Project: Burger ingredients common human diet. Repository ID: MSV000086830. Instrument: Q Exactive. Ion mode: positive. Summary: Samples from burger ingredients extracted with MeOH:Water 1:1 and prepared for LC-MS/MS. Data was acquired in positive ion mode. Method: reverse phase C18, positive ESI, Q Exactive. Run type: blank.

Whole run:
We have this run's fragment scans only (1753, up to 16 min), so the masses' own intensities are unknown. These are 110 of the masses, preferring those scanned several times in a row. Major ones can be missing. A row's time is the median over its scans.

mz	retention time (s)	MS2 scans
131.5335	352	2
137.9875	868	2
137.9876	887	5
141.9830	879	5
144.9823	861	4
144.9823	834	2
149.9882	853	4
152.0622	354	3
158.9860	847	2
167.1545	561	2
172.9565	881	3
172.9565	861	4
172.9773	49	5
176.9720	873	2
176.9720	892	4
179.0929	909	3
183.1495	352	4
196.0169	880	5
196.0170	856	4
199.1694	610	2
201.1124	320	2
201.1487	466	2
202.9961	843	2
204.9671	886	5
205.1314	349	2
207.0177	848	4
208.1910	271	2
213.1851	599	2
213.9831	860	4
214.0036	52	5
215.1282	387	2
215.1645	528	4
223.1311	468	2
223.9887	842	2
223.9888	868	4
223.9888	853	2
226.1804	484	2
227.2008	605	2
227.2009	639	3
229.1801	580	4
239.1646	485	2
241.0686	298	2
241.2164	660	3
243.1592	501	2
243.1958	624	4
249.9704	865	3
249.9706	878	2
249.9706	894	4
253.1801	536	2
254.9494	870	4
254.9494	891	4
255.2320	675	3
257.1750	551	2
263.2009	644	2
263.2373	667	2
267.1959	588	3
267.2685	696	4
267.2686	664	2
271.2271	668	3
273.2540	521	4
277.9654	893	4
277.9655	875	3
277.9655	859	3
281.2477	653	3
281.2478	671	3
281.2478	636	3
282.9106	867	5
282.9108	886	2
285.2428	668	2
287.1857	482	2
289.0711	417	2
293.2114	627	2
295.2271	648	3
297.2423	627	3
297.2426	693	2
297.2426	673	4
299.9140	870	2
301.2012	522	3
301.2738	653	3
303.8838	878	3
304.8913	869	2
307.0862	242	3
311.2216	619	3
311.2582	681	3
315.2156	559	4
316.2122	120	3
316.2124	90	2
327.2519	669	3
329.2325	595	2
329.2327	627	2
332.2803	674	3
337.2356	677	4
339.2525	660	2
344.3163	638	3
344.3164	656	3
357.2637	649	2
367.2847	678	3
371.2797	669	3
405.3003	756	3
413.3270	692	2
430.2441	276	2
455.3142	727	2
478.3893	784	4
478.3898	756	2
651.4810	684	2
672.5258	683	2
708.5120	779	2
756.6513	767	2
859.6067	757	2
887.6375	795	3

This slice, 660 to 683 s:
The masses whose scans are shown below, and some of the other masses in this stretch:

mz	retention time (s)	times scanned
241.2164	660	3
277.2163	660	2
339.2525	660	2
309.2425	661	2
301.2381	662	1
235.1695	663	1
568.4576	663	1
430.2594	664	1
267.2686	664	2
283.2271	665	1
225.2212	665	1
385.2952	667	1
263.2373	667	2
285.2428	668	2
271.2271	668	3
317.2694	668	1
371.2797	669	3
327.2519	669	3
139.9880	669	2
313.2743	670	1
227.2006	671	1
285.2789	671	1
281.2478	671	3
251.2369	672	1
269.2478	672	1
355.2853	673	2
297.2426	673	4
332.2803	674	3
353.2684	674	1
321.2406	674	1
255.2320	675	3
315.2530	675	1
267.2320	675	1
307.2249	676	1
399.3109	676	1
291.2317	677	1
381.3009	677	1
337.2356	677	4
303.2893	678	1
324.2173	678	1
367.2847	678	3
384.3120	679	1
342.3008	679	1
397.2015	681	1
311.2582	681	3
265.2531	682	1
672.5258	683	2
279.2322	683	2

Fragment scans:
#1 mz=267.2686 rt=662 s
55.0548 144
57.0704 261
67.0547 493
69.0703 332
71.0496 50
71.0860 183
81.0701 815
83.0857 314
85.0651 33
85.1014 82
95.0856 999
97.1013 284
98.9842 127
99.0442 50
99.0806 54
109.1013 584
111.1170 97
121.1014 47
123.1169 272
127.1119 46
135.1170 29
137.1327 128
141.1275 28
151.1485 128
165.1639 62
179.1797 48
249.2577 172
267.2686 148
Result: Fragment formulas: 95.0856 C7H11+, 81.0701 C6H9+. Tentatively the lipid FOH 18:2 (C18H34O, [M+H]+). Estimated probability 0.53.

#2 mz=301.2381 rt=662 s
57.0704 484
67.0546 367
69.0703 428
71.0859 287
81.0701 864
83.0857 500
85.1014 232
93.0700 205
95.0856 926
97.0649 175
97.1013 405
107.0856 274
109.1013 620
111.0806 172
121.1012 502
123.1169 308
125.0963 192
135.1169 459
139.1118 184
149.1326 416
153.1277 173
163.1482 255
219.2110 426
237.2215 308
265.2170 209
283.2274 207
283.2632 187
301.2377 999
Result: Assigned ions: 109.1013 C8H13+, 95.0856 C7H11+, 83.0857 C6H11+, 81.0701 C6H9+. Tentatively Heptadecanedioic acid, O=C(O)CCCCCCCCCCCCCCCC(=O)O or a related isomer (C17H32O4, [M+H]+). Estimated probability 0.51.
Possible structures for C17H32O4 [M+H]+ (probability):
  Heptadecanedioic acid, O=C(O)CCCCCCCCCCCCCCCC(=O)O (0.28)
  none of these (0.72)

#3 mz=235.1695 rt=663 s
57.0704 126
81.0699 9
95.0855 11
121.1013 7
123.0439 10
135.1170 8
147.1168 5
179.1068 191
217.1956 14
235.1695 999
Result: Peaks explained: 179.1068 C11H15O2+, 57.0704 C4H9+. [M+H]+ of C15H22O2, probably 3,5-Ditert-butyl-4-hydroxybenzaldehyde, CC(C)(C)c1cc(C=O)cc(C(C)(C)C)c1O. Estimated probability 0.88.
Possible structures for C15H22O2 [M+H]+ (probability):
  3,5-Ditert-butyl-4-hydroxybenzaldehyde, CC(C)(C)c1cc(C=O)cc(C(C)(C)C)c1O (0.88)
  3,5-Di-tert-butylsalicylaldehyde, CC(C)(C)c1cc(C=O)c(O)c(C(C)(C)C)c1 (0.06)
  none of these (0.06)

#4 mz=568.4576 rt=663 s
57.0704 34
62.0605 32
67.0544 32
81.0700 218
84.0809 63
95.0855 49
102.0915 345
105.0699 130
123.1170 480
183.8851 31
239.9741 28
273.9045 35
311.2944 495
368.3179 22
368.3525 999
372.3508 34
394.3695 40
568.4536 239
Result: Peaks explained: 368.3525 C23H46NO2+, 311.2944 C20H39O2+, 123.1170 C9H15+. The ion is C33H62NO6+. Estimated probability 0.99.

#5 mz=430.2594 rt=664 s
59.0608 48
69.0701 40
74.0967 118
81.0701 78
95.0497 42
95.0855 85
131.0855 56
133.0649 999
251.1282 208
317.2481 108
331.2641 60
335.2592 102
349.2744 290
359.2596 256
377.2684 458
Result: Low-mass fragments fit 131.0855 C10H11+, 95.0855 C7H11+, 81.0701 C6H9+, 74.0967 C4H12N+.

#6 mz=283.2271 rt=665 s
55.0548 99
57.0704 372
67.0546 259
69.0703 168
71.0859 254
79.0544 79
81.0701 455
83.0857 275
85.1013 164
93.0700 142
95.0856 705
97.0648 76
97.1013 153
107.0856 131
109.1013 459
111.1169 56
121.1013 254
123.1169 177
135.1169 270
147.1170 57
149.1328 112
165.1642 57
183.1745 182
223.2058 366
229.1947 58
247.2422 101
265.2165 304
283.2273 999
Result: Elutes with scan 2, and together they fit one molecule, C17H32O4, as [M+H]+ there and [M+H-H2O]+ here. That would make the ion C17H31O3+.

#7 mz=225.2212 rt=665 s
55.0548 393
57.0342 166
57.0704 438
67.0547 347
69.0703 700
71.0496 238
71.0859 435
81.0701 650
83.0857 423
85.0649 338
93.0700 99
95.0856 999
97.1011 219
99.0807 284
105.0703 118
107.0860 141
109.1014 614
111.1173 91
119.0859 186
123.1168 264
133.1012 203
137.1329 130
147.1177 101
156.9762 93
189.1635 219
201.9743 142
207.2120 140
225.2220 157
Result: Peaks explained: 109.1014 C8H13+, 95.0856 C7H11+, 81.0701 C6H9+, 69.0703 C5H9+. The ion is C15H29O+. Estimated probability 1.00.
Possible structures (probability):
  pentadec-2-en-4-one, CC=CC(=O)CCCCCCCCCCC as [M+H]+ (0.08)
  2-hydroxypentadecan-4-one, CCCCCCCCCCCC(=O)CC(C)O as [M+H-H2O]+ (0.04)
  1-hydroxypentadecan-4-one, CCCCCCCCCCCC(=O)CCCO as [M+H-H2O]+ (0.03)
  pentadec-3-en-2-one, CCCCCCCCCCCC=CC(C)=O as [M+H]+ (0.03)
  none of these (0.82)

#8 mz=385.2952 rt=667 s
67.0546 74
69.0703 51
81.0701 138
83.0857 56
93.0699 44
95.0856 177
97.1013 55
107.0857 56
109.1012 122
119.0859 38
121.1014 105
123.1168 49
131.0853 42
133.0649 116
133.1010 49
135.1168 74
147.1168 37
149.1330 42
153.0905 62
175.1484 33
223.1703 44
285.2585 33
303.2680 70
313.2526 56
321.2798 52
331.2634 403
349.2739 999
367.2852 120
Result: Fragment formulas: 349.2739 C22H37O3+, 331.2634 C22H35O2+. The ion is C22H41O5+. Estimated probability 1.00.

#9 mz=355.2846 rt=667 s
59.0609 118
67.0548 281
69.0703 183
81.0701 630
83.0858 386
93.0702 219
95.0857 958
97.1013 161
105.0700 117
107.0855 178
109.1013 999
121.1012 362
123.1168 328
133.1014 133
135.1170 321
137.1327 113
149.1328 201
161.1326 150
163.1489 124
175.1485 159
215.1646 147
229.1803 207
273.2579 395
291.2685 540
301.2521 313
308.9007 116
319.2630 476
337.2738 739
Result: Assigned product ions: 337.2738 C21H37O3+, 109.1013 C8H13+, 95.0857 C7H11+. Level 3: related to FA 20:2, with +CH2O2 (+46.0055 Da). (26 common, 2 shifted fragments) That gives C21H38O4 ([M+H]+). The link is tentative.

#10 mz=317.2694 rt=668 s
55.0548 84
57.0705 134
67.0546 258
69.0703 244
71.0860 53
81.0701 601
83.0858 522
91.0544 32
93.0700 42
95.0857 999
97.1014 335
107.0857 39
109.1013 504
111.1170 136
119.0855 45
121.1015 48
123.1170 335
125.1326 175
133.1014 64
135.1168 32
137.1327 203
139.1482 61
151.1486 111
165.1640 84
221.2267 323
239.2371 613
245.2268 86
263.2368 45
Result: Assigned ions: 239.2371 C16H31O+, 95.0857 C7H11+. Likely formula C18H36O4 ([M+H]+, ion C18H37O4+). Estimated probability 0.99. Class: Fatty Acyls.
Possible structures for C18H36O4 [M+H]+ (probability):
  2,4-dihydroxyhexadecyl acetate, CCCCCCCCCCCCC(O)CC(O)COC(C)=O (0.15)
  none of these (0.85)

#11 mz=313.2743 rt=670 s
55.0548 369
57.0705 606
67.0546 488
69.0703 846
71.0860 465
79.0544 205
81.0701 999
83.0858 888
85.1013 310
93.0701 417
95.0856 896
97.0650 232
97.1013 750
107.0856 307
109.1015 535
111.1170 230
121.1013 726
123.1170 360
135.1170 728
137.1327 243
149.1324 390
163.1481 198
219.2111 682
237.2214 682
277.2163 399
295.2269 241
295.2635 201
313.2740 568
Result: Fragment formulas: 95.0856 C7H11+, 83.0858 C6H11+, 81.0701 C6H9+. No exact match. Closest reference: FA 18:1 ([M+H]+ 283.2632), shifted by +30.0106 (+CH2O). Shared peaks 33, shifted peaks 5. So [M+H]+ of C19H36O3. The link is tentative.

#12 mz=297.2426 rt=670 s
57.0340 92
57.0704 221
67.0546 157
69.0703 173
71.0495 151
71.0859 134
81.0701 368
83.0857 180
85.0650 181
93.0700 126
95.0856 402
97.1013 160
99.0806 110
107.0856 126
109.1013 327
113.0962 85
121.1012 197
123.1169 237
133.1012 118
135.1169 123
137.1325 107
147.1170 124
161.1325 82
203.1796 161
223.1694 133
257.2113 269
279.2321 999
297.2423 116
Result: Assigned product ions: 279.2321 C18H31O2+, 109.1013 C8H13+, 95.0856 C7H11+, 81.0701 C6H9+. Tentatively the lipid FA 18:2;O (C18H32O3, [M+H]+). Estimated probability 0.54.

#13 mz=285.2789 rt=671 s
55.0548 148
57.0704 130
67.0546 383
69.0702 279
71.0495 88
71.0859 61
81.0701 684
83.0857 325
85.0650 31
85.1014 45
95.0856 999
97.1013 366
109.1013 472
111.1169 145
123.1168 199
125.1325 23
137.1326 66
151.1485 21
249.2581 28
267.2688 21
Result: Assigned product ions: 109.1013 C8H13+, 95.0856 C7H11+, 81.0701 C6H9+. The ion is C18H37O2+. Estimated probability 1.00.

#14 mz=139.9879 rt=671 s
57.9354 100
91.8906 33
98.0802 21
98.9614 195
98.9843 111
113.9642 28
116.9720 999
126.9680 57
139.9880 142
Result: Likely inorganic or metal-containing ion. Estimated probability 0.80.

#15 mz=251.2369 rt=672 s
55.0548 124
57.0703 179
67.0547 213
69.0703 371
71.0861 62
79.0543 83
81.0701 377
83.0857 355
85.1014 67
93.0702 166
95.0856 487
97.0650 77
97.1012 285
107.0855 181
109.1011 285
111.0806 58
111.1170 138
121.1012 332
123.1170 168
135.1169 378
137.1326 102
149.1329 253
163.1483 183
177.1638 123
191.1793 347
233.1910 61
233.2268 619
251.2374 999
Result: Peaks explained: 233.2268 C17H29+, 135.1169 C10H15+, 95.0856 C7H11+, 83.0857 C6H11+, 81.0701 C6H9+, 69.0703 C5H9+. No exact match. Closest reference: FA 18:1 ([M+H-H2O]+ 265.2526), shifted by -14.0157 (-CH2). (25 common, 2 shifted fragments) That gives C17H31O+.

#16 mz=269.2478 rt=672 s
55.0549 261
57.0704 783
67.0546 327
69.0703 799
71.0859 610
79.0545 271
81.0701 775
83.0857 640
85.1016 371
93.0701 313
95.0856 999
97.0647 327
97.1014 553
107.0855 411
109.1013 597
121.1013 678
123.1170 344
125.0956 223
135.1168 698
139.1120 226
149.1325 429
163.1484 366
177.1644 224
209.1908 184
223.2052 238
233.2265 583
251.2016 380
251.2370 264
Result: Fragments: 135.1168 C10H15+, 95.0856 C7H11+, 83.0857 C6H11+, 81.0701 C6H9+, 69.0703 C5H9+, 57.0704 C4H9+. The ion is C17H33O2+. Estimated probability 1.00.
Possible structures for C17H34O3 [M+H-H2O]+ (probability):
  methyl 7-hydroxyhexadecanoate, CCCCCCCCCC(O)CCCCCC(=O)OC (0.07)
  methyl 10-hydroxyhexadecanoate, CCCCCCC(O)CCCCCCCCC(=O)OC (0.07)
  methyl 8-hydroxyhexadecanoate, CCCCCCCCC(O)CCCCCCC(=O)OC (0.06)
  methyl 6-hydroxyhexadecanoate, CCCCCCCCCCC(O)CCCCC(=O)OC (0.05)
  methyl 9-hydroxyhexadecanoate, CCCCCCCC(O)CCCCCCCC(=O)OC (0.03)
  none of these (0.72)

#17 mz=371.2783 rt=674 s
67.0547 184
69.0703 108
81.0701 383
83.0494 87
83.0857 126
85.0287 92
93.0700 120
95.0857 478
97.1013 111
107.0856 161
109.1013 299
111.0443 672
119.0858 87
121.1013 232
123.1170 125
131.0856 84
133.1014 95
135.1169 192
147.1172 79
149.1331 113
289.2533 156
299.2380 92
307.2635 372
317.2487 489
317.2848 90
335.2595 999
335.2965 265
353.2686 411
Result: Assigned ions: 335.2595 C21H35O3+, 317.2487 C21H33O2+, 111.0443 C6H7O2+, 95.0857 C7H11+. Likely formula C21H38O5 ([M+H]+, ion C21H39O5+). Estimated probability 0.74.

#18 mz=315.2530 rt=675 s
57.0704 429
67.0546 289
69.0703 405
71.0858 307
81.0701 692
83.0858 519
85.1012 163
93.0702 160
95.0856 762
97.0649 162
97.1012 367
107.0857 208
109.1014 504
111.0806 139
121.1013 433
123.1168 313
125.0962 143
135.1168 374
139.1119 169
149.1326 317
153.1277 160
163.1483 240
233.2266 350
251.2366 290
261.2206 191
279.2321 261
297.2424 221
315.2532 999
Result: Tentatively Octadecanedioic acid, O=C(O)CCCCCCCCCCCCCCCCC(=O)O or a related isomer (C18H34O4, [M+H]+). Estimated probability 0.60.

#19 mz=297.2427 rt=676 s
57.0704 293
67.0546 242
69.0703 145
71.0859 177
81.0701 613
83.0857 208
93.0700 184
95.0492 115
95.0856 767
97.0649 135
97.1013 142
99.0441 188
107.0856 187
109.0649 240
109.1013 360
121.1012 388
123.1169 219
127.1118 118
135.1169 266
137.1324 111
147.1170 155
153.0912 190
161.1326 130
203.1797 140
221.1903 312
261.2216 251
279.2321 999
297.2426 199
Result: Comes out with scan 18, and the two masses fit one molecule, C18H34O4, as [M+H]+ there and [M+H-H2O]+ here. So this ion is probably C18H33O3+.

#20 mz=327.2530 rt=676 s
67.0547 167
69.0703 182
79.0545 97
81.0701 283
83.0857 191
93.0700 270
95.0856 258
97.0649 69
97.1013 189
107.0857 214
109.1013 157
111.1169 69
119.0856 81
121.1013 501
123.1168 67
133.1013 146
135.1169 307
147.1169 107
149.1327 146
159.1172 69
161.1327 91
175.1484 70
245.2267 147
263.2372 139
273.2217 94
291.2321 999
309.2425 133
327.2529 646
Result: Fragments: 291.2321 C19H31O2+, 135.1169 C10H15+, 93.0700 C7H9+, 81.0701 C6H9+. The ion is C19H35O4+. Estimated probability 1.00.

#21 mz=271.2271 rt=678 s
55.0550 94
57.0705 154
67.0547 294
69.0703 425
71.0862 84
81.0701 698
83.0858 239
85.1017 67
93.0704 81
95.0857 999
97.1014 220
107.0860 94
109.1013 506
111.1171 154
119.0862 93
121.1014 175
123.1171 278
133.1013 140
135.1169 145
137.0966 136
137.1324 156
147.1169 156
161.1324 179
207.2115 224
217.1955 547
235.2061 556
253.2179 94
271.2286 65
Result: Assigned product ions: 235.2061 C16H27O+, 217.1955 C16H25+, 109.1013 C8H13+, 95.0857 C7H11+, 81.0701 C6H9+, 69.0703 C5H9+. Level 3: related to the [M+H]+ ion of Neodihydroprotolichesterinic acid, CC1C(=O)OC(CCCCCCCCCC(C)(C)C)C1C(=O)O, with -C3H4O (-56.0262 Da). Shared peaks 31, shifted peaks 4. Ion C16H31O3+, neutral C16H30O3. The link is tentative.

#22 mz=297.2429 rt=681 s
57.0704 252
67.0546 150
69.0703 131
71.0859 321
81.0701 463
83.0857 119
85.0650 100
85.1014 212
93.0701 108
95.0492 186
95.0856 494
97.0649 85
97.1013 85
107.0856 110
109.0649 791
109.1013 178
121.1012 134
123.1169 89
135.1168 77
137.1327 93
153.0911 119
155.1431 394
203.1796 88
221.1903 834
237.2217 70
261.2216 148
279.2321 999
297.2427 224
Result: Comes out with scan 18, and together they fit one molecule, C18H34O4, as [M+H]+ there and [M+H-H2O]+ here. That would make the ion C18H33O3+.

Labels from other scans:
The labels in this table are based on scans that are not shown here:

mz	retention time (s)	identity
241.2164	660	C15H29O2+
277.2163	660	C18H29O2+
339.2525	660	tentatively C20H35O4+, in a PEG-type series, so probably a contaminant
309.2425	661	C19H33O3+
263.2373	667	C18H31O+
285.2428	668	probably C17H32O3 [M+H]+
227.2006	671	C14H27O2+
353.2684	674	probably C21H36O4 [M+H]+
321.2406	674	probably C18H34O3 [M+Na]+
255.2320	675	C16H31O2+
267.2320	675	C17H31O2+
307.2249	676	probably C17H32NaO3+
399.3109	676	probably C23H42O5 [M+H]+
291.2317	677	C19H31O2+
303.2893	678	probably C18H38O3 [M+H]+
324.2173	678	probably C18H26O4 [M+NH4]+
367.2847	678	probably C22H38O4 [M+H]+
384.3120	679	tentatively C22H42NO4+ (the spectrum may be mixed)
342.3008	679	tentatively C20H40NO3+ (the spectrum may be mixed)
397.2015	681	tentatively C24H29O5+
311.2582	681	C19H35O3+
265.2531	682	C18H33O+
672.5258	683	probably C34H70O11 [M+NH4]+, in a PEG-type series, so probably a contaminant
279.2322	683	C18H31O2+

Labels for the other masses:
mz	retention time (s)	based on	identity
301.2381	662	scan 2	tentatively Heptadecanedioic acid or an isomer, C17H32O4 [M+H]+
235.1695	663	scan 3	likely 3,5-Ditert-butyl-4-hydroxybenzaldehyde, C15H22O2 [M+H]+, usually a lab contaminant
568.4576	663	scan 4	C33H62NO6+
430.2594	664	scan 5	not assigned
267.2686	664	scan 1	tentatively FOH 18:2, C18H34O [M+H]+
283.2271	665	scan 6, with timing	probably [M+H-H2O]+ of the molecule that gives 301.2381 (tentatively Heptadecanedioic acid or an isomer)
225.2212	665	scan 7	C15H29O+
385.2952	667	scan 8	C22H41O5+, in a PEG-type series, so probably a contaminant
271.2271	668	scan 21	probably C16H30O3 [M+H]+
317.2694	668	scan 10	probably C18H36O4 [M+H]+
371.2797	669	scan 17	probably C21H38O5 [M+H]+
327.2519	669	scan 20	C19H35O4+
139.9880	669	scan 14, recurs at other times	probably an inorganic or metal-containing ion (perhaps background, or a peak's tail)
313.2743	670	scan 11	probably C19H36O3 [M+H]+
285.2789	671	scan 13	C18H37O2+
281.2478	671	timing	probably [M+H-2H2O]+ of the molecule that gives 317.2694 (C18H36O4)
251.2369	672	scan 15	C17H31O+
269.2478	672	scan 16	C17H33O2+
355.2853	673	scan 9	probably C21H38O4 [M+H]+
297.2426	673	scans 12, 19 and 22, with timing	tentatively FA 18:2;O, C18H32O3 [M+H]+, though it may just be [M+H-H2O]+ of the molecule that gives 315.2530 (tentatively Octadecanedioic acid or an isomer)
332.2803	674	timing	probably [M+NH4]+ of the molecule that gives 315.2530 (tentatively Octadecanedioic acid or an isomer)
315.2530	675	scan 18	tentatively Octadecanedioic acid or an isomer, C18H34O4 [M+H]+
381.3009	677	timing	probably [M+H-H2O]+ of the molecule that gives 399.3109 (C23H42O5)
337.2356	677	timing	probably [M+Na]+ of the molecule that gives 315.2530 (tentatively Octadecanedioic acid or an isomer)

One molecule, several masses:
- At 662 s, 2 masses probably come from one molecule, tentatively Heptadecanedioic acid or an isomer (C17H32O4): 301.2381 [M+H]+ and 283.2271 [M+H-H2O]+.
- At 668 s, 2 masses probably come from one molecule, C18H36O4: 317.2694 [M+H]+ and 281.2478 [M+H-2H2O]+.
- At 675 s, 3 masses probably come from one molecule, tentatively Octadecanedioic acid or an isomer (C18H34O4): 315.2530 [M+H]+, 337.2356 [M+Na]+ and 332.2803 [M+NH4]+.
- At 676 s, 2 masses probably come from one molecule, C23H42O5: 399.3109 [M+H]+ and 381.3009 [M+H-H2O]+.